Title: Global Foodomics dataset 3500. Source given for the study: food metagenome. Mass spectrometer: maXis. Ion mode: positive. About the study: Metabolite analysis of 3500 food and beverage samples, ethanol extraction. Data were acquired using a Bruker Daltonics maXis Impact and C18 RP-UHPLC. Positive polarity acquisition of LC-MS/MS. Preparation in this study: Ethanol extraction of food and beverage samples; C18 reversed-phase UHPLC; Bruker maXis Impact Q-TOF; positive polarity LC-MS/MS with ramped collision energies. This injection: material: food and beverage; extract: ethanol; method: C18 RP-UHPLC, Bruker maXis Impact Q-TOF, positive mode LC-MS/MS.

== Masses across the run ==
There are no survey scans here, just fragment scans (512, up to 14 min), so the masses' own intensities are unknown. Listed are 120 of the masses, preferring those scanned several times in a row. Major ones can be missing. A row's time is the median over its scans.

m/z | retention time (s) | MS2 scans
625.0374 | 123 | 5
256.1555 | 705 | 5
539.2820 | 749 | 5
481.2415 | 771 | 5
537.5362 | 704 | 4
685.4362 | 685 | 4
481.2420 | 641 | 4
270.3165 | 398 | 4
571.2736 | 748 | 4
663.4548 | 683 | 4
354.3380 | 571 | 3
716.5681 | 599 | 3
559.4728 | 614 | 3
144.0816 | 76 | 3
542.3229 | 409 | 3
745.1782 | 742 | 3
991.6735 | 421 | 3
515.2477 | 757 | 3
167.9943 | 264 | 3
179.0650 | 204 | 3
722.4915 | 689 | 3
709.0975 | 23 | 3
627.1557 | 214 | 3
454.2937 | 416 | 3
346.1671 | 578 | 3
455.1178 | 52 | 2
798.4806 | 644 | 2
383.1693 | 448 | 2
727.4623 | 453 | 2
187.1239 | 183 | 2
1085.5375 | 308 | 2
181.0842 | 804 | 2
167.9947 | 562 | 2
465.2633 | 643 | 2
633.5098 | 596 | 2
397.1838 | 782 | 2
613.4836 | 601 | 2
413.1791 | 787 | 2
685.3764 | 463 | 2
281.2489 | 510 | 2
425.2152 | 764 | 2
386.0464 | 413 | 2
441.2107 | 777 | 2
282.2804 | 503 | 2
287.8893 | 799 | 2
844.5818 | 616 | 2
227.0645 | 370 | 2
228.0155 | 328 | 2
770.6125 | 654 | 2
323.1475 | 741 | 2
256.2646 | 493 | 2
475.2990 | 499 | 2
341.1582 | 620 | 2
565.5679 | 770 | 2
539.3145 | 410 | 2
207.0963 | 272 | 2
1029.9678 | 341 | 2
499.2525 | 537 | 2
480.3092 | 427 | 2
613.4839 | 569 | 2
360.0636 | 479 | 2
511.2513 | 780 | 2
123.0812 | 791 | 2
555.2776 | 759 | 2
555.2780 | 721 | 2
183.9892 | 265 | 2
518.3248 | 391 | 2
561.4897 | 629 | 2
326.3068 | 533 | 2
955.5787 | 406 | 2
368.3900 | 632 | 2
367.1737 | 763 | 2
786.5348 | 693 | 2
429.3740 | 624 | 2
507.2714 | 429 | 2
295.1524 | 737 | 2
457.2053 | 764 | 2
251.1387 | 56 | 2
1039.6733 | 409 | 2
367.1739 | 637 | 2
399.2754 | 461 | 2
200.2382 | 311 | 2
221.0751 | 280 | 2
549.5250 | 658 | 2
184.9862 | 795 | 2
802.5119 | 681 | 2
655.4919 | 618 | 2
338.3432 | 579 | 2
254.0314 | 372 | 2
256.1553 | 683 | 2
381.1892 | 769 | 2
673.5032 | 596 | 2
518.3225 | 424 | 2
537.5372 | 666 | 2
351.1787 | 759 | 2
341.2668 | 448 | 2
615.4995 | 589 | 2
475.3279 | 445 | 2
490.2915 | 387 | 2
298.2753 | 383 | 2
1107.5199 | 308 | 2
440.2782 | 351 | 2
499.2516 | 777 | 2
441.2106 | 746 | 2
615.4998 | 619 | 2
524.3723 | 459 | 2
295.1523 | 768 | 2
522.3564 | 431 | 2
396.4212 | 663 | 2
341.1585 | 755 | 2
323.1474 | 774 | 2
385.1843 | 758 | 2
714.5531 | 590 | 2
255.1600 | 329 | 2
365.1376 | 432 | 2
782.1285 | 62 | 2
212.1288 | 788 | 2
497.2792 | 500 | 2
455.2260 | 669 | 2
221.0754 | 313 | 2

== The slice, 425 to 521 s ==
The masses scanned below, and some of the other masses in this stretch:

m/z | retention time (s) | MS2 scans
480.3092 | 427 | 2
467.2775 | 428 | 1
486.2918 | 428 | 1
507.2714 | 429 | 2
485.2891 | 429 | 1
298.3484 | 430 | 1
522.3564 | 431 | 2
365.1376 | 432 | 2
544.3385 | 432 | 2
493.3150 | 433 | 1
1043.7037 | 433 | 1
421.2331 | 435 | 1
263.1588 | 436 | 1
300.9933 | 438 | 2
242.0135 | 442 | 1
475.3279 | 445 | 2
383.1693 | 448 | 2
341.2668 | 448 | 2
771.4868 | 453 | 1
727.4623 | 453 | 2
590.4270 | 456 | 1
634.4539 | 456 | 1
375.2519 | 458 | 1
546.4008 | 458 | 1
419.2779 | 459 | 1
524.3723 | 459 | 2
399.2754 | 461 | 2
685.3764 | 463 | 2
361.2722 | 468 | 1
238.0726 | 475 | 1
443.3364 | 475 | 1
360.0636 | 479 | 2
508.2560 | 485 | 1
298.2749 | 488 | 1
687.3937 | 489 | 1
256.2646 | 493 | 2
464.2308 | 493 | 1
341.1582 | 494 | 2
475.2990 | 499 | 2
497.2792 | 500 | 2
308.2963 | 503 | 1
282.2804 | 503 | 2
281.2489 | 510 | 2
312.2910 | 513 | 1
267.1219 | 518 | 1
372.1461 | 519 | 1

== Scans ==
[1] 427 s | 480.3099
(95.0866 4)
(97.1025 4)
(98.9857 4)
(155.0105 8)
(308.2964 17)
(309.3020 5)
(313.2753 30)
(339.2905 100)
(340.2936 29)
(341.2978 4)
Lipid: LPE 18:1 (C23H46NO7P, [M+H]+). Double-bond position and branching are not determined.
Peaks: 95.0866 = C7H11+; 98.9857 = H4O4P+; 155.0105 = C3H8O5P+; 308.2964 = C20H38NO+; 313.2753 = C19H37O3+; 339.2905 = C21H39O3+

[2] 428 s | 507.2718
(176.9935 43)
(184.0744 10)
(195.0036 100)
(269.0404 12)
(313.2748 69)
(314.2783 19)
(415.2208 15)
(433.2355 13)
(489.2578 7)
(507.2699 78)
Probably LPG 16:0, C22H45O9P, as [M+Na]+.
Peaks: 176.9935 = C3H7NaO5P+; 195.0036 = C3H9NaO6P+; 313.2748 = C19H37O3+; 507.2699 = C22H45NaO9P+ precursor

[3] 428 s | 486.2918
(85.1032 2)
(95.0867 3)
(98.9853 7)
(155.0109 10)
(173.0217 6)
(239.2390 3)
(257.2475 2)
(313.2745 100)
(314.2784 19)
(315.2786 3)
Probably LPG 16:0, C22H45O9P, as [M+H]+. The selected precursor is its M+1 isotope peak.

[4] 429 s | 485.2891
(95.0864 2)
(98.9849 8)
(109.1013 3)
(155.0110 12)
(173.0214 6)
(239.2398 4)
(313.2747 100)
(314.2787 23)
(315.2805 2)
Appears at about the same time as scan 2, and the two masses fit one molecule, C22H45O9P, as [M+Na]+ there and [M+H]+ here. [M+H]+ of LPG 16:0, C22H45O9P; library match, given at the level the spectrum supports.
Peaks: 109.1013 = C8H13+; 155.0110 = C3H8O5P+; 173.0214 = C3H10O6P+; 239.2398 = C16H31O+; 313.2747 = C19H37O3+

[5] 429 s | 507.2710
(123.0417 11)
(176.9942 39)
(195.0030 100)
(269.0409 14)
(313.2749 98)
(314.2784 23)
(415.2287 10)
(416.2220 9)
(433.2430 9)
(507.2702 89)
Probably LPG 16:0, C22H45O9P, as [M+Na]+.
Peaks: 176.9942 = C3H7NaO5P+; 195.0030 = C3H9NaO6P+; 313.2749 = C19H37O3+; 415.2287 = C21H36O6P+; 507.2702 = C22H45NaO9P+ precursor

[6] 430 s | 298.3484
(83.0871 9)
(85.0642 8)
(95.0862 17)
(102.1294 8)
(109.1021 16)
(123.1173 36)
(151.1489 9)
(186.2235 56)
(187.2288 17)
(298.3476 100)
Tentative composition C20H44N+.

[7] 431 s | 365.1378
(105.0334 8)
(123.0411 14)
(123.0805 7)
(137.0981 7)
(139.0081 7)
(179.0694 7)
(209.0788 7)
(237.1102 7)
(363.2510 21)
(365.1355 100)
Tentative composition C20H22NaO5+. Another ion of the same compound would help confirm this.

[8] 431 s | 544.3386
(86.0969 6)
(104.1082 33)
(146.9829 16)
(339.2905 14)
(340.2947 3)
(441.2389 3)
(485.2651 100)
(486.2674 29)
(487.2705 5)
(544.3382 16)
C26H52NO7P, [M+Na]+: LPC 18:1 or an isomer (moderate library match). Class: lysophosphatidylcholine.
Peaks: 86.0969 = C5H12N+; 104.1082 = C5H14NO+; 146.9829 = C2H5NaO4P+; 441.2389 = C21H39NaO6P+; 485.2651 = C23H43NaO7P+ loss of C3H9N; 544.3382 = C26H52NNaO7P+ precursor

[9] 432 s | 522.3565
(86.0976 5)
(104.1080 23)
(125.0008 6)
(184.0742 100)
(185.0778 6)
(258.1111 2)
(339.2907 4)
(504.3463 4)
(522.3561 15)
Elutes with scan 8, and the two masses fit one molecule, C26H52NO7P, as [M+Na]+ there and [M+H]+ here. LPC 18:1, C26H52NO7P, [M+H]+; lysophosphatidylcholine by its class-specific fragments.
Peaks: 86.0976 = C5H12N+; 104.1080 = C5H14NO+; 125.0008 = C2H6O4P+; 184.0742 = C5H15NO4P+; 522.3561 = C26H53NO7P+ precursor

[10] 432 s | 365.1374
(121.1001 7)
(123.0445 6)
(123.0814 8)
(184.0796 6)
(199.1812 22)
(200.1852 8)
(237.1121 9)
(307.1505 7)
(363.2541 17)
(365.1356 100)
Tentative composition C20H22NaO5+. Another ion of the same compound would help confirm this.

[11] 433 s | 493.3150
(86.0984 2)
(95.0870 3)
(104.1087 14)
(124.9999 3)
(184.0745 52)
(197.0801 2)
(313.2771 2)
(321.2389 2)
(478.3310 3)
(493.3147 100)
Low-mass fragments fit 104.1087 C5H14NO+, 95.0870 C7H11+. Possible markers: 104.1087 (choline). No formula scored well. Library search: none.

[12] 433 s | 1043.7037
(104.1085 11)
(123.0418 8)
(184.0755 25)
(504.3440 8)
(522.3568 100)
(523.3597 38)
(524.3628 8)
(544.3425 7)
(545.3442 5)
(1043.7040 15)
Comes out with scan 9, and the two masses fit one molecule, C26H52NO7P, as [M+H]+ there and [2M+H]+ here. The ion is then C52H105N2O14P2+.

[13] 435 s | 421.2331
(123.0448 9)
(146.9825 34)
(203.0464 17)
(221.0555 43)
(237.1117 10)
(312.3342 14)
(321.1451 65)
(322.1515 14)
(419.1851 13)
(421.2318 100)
No formula scored well. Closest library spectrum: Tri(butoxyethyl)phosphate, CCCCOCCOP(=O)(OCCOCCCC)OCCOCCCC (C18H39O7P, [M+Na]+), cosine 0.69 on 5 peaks; too weak to name it.

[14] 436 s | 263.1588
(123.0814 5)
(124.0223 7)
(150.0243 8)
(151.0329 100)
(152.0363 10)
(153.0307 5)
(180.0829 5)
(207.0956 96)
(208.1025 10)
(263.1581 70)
[M+H]+ of C15H22N2S; best candidate, uncertain: N,N-dibutyl-1,3-benzothiazol-2-amine, CCCCN(CCCC)c1nc2ccccc2s1. Likely class: Benzothiazoles.
Peaks: 124.0223 = C6H6NS+; 151.0329 = C7H7N2S+; 207.0956 = C11H15N2S+ loss of C4H8; 263.1581 = C15H23N2S+ precursor
Ranked candidates for C15H22N2S [M+H]+: N,N-dibutyl-1,3-benzothiazol-2-amine, CCCCN(CCCC)c1nc2ccccc2s1, p=0.52; N,N-bis(2-methylpropyl)-1,3-benzothiazol-2-amine, CC(C)CN(CC(C)C)c1nc2ccccc2s1, p=0.04; other, p=0.44

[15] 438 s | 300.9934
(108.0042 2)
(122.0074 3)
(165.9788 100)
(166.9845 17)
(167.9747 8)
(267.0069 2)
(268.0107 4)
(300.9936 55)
Ion C14H9N2S3+, likely [M+H]+ of C14H8N2S3; structure open.
Peaks: 165.9788 = C7H4NS2+; 300.9936 = C14H9N2S3+ precursor
Ranked candidates for C14H8N2S3 [M+H]+: 2-(1,3-benzothiazol-2-ylsulfanyl)-1,3-benzothiazole, c1ccc2sc(Sc3nc4ccccc4s3)nc2c1, p=0.31; 1-isothiocyanato-4-(4-isothiocyanatophenyl)sulfanylbenzene, S=C=Nc1ccc(Sc2ccc(N=C=S)cc2)cc1, p=0.06; other, p=0.63

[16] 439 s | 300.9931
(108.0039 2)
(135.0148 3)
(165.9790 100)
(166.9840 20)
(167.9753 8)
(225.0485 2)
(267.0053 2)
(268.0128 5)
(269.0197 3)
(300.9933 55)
Ion C14H9N2S3+, likely [M+H]+ of C14H8N2S3; structure open.
Peaks: 165.9790 = C7H4NS2+; 300.9933 = C14H9N2S3+ precursor
Ranked candidates for C14H8N2S3 [M+H]+: 2-(1,3-benzothiazol-2-ylsulfanyl)-1,3-benzothiazole, c1ccc2sc(Sc3nc4ccccc4s3)nc2c1, p=0.31; 1-isothiocyanato-4-(4-isothiocyanatophenyl)sulfanylbenzene, S=C=Nc1ccc(Sc2ccc(N=C=S)cc2)cc1, p=0.06; other, p=0.63

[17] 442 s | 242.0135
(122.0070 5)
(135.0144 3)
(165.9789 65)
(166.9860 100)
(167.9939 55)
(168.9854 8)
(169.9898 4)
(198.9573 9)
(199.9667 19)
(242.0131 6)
Ion C10H12NS3+, likely [M+H]+ of C10H11NS3; structure open. Likely class: Benzothiazoles.
Peaks: 122.0070 = C6H4NS+; 165.9789 = C7H4NS2+ loss of C3H8S; 166.9860 = C7H5NS2+•; 167.9939 = C7H6NS2+ loss of C3H6S; 199.9667 = C7H6NS3+ loss of C3H6; 242.0131 = C10H12NS3+ precursor

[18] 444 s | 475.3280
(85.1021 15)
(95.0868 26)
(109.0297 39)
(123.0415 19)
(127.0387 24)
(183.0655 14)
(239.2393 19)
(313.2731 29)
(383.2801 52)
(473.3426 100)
Low-mass fragments fit 109.0297 C6H5O2+, 95.0868 C7H11+, 85.1021 C6H13+. No formula scored well. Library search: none.

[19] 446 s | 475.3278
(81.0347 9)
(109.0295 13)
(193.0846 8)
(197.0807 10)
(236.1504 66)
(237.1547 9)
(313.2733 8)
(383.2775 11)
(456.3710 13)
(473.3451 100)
Low-mass fragments fit 81.0347 C5H5O+. No formula scored well. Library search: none.

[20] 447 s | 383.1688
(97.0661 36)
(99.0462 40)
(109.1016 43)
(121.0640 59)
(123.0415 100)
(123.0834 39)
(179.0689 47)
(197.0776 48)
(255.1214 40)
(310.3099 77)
Low-mass fragments fit 109.1016 C8H13+, 97.0661 C6H9O+. No formula scored well. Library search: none.

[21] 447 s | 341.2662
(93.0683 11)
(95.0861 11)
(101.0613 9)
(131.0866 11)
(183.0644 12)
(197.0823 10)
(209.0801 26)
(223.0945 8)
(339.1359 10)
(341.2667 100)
Low-mass fragments fit 131.0866 C10H11+, 101.0613 C5H9O2+, 95.0861 C7H11+. No formula scored well. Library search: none.

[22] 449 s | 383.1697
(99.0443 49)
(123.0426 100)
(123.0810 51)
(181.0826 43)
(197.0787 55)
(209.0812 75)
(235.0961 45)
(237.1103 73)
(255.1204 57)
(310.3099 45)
Tentative composition C19H27O8+.

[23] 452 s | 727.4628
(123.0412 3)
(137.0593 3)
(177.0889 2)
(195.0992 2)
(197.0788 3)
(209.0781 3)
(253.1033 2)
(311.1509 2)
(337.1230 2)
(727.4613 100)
Tentative composition C37H68NaO12+. Another ion of the same compound would help confirm this.
Peaks: 177.0889 = C9H14NaO2+; 195.0992 = C9H16NaO3+; 253.1033 = C20H13+; 727.4613 = C37H68NaO12+ precursor

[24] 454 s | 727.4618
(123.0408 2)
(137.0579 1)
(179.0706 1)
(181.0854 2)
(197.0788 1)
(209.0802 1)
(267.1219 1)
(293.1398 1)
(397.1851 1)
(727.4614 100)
Ion C37H68NaO12+, likely [M+Na]+ of C37H68O12; structure open. Another ion of the same compound would help confirm this.
Peaks: 179.0706 = C10H11O3+; 181.0854 = C8H14NaO3+; 267.1219 = C12H20NaO5+; 727.4614 = C37H68NaO12+ precursor

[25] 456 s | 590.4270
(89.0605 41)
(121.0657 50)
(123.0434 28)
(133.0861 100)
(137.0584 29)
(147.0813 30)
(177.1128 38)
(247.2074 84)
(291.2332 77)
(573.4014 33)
The ion is C31H60NO9+. Likely class: Benzene and substituted derivatives.
Peaks: 121.0657 = C8H9O+; 147.0813 = C10H11O+; 247.2074 = C17H27O+; 291.2332 = C19H31O2+; 573.4014 = C31H57O9+ loss of NH3

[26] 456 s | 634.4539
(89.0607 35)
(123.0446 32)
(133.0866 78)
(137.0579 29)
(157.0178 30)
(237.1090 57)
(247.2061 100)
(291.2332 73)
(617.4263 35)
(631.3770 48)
The ion is C33H64NO10+.
Peaks: 89.0607 = C4H9O2+; 133.0866 = C6H13O3+; 247.2061 = C17H27O+; 291.2332 = C19H31O2+; 617.4263 = C33H61O10+ loss of NH3

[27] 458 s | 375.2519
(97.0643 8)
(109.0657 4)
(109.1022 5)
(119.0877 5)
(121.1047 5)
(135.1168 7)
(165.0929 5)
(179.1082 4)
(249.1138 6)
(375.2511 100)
Tentative composition C21H36NaO4+. Another ion of the same compound would help confirm this.
Peaks: 109.0657 = C7H9O+; 109.1022 = C8H13+; 135.1168 = C10H15+; 165.0929 = C10H13O2+; 179.1082 = C11H15O2+; 375.2511 = C21H36NaO4+ precursor

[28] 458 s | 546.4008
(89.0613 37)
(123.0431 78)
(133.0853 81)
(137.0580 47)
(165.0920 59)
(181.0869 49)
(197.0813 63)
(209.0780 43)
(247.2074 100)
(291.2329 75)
Tentatively CCCCCCCCCc1ccc(OCCOCCOCCOCCOCCOCCOCCO)cc1 or a related isomer (C29H52O8, [M+NH4]+).
Peaks: 165.0920 = C10H13O2+; 181.0869 = C10H13O3+; 247.2074 = C17H27O+; 291.2329 = C19H31O2+
Ranked candidates for C29H52O8 [M+NH4]+: CCCCCCCCCc1ccc(OCCOCCOCCOCCOCCOCCOCCO)cc1, p=0.40; CCCCCCCCCc1ccccc1OCCOCCOCCOCCOCCOCCOCCO, p=0.05; CC(C)CCCCCCc1ccccc1OCCOCCOCCOCCOCCOCCOCCO, p=0.04; CC(C)CCCCCCc1ccc(OCCOCCOCCOCCOCCOCCOCCO)cc1, p=0.03; other, p=0.48

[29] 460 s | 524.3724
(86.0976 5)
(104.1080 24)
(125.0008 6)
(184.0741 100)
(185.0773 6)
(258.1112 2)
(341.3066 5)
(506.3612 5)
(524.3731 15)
Lipid: LPC 18:0 (C26H54NO7P, [M+H]+).
Peaks: 86.0976 = C5H12N+; 104.1080 = C5H14NO+; 125.0008 = C2H6O4P+; 184.0741 = C5H15NO4P+; 341.3066 = C21H41O3+; 506.3612 = C26H53NO6P+ loss of H2O; 524.3731 = C26H55NO7P+ precursor

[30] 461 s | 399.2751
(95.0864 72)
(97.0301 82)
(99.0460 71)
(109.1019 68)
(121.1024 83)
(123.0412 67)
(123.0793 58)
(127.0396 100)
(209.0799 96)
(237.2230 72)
Tentative composition C22H39O6+.
Peaks: 95.0864 = C7H11+; 97.0301 = C5H5O2+; 99.0460 = C5H7O2+; 109.1019 = C8H13+; 121.1024 = C9H13+; 127.0396 = C6H7O3+; 237.2230 = C16H29O+

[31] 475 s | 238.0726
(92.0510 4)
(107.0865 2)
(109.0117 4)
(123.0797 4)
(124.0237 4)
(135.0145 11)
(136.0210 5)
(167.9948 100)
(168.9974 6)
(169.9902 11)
Ion C12H16NS2+, likely [M+H]+ of C12H15NS2; structure open. Likely class: Benzothiazoles.
Peaks: 135.0145 = C7H5NS+•; 167.9948 = C7H6NS2+ loss of C5H10
Ranked candidates for C12H15NS2 [M+H]+: 2-pentylsulfanyl-1,3-benzothiazole, CCCCCSc1nc2ccccc2s1, p=0.25; 2-(3-methylbutylsulfanyl)-1,3-benzothiazole, CC(C)CCSc1nc2ccccc2s1, p=0.06; 2-(3-methylbutan-2-ylsulfanyl)-1,3-benzothiazole, CC(C)C(C)Sc1nc2ccccc2s1, p=0.05; 2-(2-methylbutan-2-ylsulfanyl)-1,3-benzothiazole, CCC(C)(C)Sc1nc2ccccc2s1, p=0.04; CCCC(C)Sc1nc2ccccc2s1 (in silico), p=0.03; other, p=0.57

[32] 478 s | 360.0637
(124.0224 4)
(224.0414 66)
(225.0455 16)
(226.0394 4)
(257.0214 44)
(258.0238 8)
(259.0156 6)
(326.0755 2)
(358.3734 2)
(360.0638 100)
Tentative composition C20H14N3S2+.
Peaks: 124.0224 = C6H6NS+; 224.0414 = C13H8N2S+•; 257.0214 = C13H9N2S2+; 360.0638 = C20H14N3S2+ precursor

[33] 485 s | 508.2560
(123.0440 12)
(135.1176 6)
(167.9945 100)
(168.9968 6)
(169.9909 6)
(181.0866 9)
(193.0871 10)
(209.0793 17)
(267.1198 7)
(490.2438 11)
Tentative composition C27H42NO4S2+.
Peaks: 135.1176 = C10H15+; 167.9945 = C7H6NS2+; 169.9909 = C6H4NO3S+; 181.0866 = C10H13O3+; 193.0871 = C11H13O3+; 267.1198 = C21H15+
Ranked candidates for C27H41NO4S2 [M+H]+: CCCCCCOC(=O)CC(C(=O)OCCCCCC)C(CCC)Sc1nc2ccccc2s1, p=0.10; CCCCCCC(CCCCCC)(C(=O)O)C(C(=O)O)C(CCC)Sc1nc2ccccc2s1, p=0.03; other, p=0.87

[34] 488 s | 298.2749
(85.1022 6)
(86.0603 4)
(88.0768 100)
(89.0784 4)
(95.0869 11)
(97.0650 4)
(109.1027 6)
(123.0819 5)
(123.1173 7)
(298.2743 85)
Ion C18H36NO2+, likely [M+H]+ of C18H35NO2; structure open.
Peaks: 85.1022 = C6H13+; 88.0768 = C4H10NO+; 95.0869 = C7H11+; 109.1027 = C8H13+; 123.1173 = C9H15+; 298.2743 = C18H36NO2+ precursor
Ranked candidates for C18H35NO2 [M+H]+: 1-morpholin-4-yltetradecan-1-one, CCCCCCCCCCCCCC(=O)N1CCOCC1, p=0.36; other, p=0.64

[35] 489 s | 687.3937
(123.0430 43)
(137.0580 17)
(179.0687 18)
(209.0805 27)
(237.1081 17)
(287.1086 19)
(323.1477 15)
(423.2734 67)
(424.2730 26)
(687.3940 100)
Ion C33H60NaO13+, likely [M+Na]+ of C33H60O13; structure open. A better scan would help confirm this.
Peaks: 179.0687 = C8H12NaO3+; 287.1086 = C20H15O2+; 423.2734 = C22H40NaO6+; 687.3940 = C33H60NaO13+ precursor

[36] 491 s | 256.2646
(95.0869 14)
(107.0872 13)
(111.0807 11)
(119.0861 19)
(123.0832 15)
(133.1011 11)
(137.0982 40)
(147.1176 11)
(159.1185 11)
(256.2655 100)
The ion is C16H34NO+. A better scan would help confirm this.

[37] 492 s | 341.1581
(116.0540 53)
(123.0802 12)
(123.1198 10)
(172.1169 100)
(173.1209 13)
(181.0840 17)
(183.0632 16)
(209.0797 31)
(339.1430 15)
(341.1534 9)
Tentative composition C15H26NaO7+. This spectrum alone may not be enough to confirm it. Much of the strong signal is not assigned to this ion.

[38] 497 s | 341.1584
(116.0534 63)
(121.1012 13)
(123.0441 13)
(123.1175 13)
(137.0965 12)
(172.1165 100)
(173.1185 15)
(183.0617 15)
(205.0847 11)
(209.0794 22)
Tentative composition C15H26NaO7+. This spectrum alone may not be enough to confirm it. Much of the strong signal is not assigned to this ion.

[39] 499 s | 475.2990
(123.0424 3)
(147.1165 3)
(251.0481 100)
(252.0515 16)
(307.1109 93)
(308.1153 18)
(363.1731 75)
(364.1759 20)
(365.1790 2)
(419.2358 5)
Ion C28H44O4P+, likely [M+H]+ of C28H43O4P; structure open.
Peaks: 251.0481 = C12H12O4P+; 307.1109 = C16H20O4P+; 363.1731 = C20H28O4P+; 419.2358 = C24H36O4P+ loss of C4H8

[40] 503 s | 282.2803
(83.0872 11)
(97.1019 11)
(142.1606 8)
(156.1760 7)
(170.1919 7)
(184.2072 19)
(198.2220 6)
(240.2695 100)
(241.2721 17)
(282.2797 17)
The ion is C18H36NO+.
Peaks: 83.0872 = C6H11+; 97.1019 = C7H13+; 142.1606 = C9H20N+; 156.1760 = C10H22N+; 170.1919 = C11H24N+; 184.2072 = C12H26N+ loss of C6H10O; 198.2220 = C13H28N+ loss of C5H8O; 240.2695 = C16H34N+ loss of C2H2O; 282.2797 = C18H36NO+ precursor
Ranked candidates for C18H35NO [M+H]+: CCCCCCC=CCCCCCCCCNC(C)=O (in silico), p=0.16; other, p=0.84

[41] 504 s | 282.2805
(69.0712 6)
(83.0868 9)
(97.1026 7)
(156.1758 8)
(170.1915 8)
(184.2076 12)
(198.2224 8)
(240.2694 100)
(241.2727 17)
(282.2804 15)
The ion is C18H36NO+.
Peaks: 69.0712 = C5H9+; 83.0868 = C6H11+; 97.1026 = C7H13+; 156.1758 = C10H22N+; 170.1915 = C11H24N+; 184.2076 = C12H26N+ loss of C6H10O; 198.2224 = C13H28N+ loss of C5H8O; 240.2694 = C16H34N+ loss of C2H2O; 282.2804 = C18H36NO+ precursor
Ranked candidates for C18H35NO [M+H]+: CCCCCCC=CCCCCCCCCNC(C)=O (in silico), p=0.16; other, p=0.84

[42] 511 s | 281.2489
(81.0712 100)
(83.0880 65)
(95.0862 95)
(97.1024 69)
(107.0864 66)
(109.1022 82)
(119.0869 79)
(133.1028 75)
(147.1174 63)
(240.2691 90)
The ion is C18H33O2+. Likely class: Fatty Acyls.
Peaks: 81.0712 = C6H9+; 95.0862 = C7H11+; 97.1024 = C7H13+; 107.0864 = C8H11+; 109.1022 = C8H13+; 119.0869 = C9H11+; 133.1028 = C10H13+; 147.1174 = C11H15+

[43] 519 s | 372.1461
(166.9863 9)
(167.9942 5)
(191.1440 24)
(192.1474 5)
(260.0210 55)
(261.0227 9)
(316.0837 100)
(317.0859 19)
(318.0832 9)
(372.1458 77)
Ion C21H26NOS2+, likely [M+H]+ of C21H25NOS2; structure open.
Peaks: 167.9942 = C7H6NS2+; 191.1440 = C13H19O+; 260.0210 = C13H10NOS2+; 316.0837 = C17H18NOS2+ loss of C4H8; 372.1458 = C21H26NOS2+ precursor
Ranked candidates for C21H25NOS2 [M+H]+: CC(C)(C)c1cc(Sc2nc3ccccc3s2)cc(C(C)(C)C)c1O (in silico), p=0.19; CC(C)(C)c1cc(Sc2nc3ccccc3s2)c(O)c(C(C)(C)C)c1 (in silico), p=0.04; other, p=0.77

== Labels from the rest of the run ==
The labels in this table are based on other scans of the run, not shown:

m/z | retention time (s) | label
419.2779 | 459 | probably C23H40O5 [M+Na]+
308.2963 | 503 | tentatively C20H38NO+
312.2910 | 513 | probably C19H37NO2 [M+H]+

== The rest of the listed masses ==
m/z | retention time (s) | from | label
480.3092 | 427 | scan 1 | LPE 18:1, C23H46NO7P [M+H]+
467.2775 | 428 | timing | probably [M+H-H2O]+ of the molecule that gives 485.2891 (putatively LPG 16:0)
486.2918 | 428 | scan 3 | perhaps an isotope peak of C22H46O9P+
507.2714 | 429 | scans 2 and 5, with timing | probably [M+Na]+ of the molecule that gives 485.2891 (putatively LPG 16:0)
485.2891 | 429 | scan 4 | putatively LPG 16:0, C22H45O9P [M+H]+
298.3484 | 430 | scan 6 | tentatively C20H44N+
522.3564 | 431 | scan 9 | LPC 18:1, C26H52NO7P [M+H]+
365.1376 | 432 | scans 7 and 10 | tentatively C20H22NaO5+
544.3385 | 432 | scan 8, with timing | probably [M+Na]+ of the molecule that gives 522.3564 (LPC 18:1)
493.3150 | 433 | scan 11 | not assigned
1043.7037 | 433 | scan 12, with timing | probably [2M+H]+ of the molecule that gives 522.3564 (LPC 18:1)
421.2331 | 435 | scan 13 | not assigned
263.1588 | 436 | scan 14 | tentatively N,N-dibutyl-1,3-benzothiazol-2-amine, C15H22N2S [M+H]+, usually a lab contaminant
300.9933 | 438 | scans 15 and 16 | probably C14H8N2S3 [M+H]+
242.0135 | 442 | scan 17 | probably C10H11NS3 [M+H]+
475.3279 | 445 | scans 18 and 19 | not assigned
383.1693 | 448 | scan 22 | tentatively C19H27O8+
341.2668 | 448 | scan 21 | not assigned
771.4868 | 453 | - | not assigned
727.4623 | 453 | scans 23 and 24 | probably C37H68O12 [M+Na]+
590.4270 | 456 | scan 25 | C31H60NO9+
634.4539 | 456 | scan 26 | C33H64NO10+
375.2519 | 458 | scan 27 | tentatively C21H36NaO4+
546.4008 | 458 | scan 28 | tentatively CCCCCCCCCc1ccc(OCCOCCOCCOCCOCCOCCOCCO)cc1 or an isomer, C29H52O8 [M+NH4]+, usually a lab contaminant
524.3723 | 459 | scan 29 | LPC 18:0, C26H54NO7P [M+H]+
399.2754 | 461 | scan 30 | tentatively C22H39O6+
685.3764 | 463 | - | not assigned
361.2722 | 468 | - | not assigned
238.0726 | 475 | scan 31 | probably C12H15NS2 [M+H]+
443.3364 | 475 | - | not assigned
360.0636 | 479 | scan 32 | tentatively C20H14N3S2+
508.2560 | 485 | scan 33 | tentatively C27H42NO4S2+
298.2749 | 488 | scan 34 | probably C18H35NO2 [M+H]+
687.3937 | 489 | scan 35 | probably C33H60O13 [M+Na]+
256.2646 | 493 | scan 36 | probably C16H34NO+
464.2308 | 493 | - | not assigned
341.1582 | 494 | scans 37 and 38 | tentatively C15H26NaO7+ (the spectrum may be mixed)
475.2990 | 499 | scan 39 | probably C28H43O4P [M+H]+
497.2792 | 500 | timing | probably [M+Na]+ of the molecule that gives 475.2990 (C28H43O4P)
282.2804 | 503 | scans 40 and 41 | C18H36NO+
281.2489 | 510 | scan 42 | C18H33O2+
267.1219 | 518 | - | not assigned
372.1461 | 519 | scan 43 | probably C21H25NOS2 [M+H]+

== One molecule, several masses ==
- At 429 s, 3 masses probably come from one molecule, putatively LPG 16:0 (C22H45O9P): 485.2891 [M+H]+, 507.2714 [M+Na]+ and 467.2775 [M+H-H2O]+.
- At 431 s, 3 masses probably come from one molecule, LPC 18:1 (C26H52NO7P): 522.3564 [M+H]+, 544.3385 [M+Na]+ and 1043.7037 [2M+H]+.
- At 499 s, 2 masses probably come from one molecule, C28H43O4P: 475.2990 [M+H]+ and 497.2792 [M+Na]+.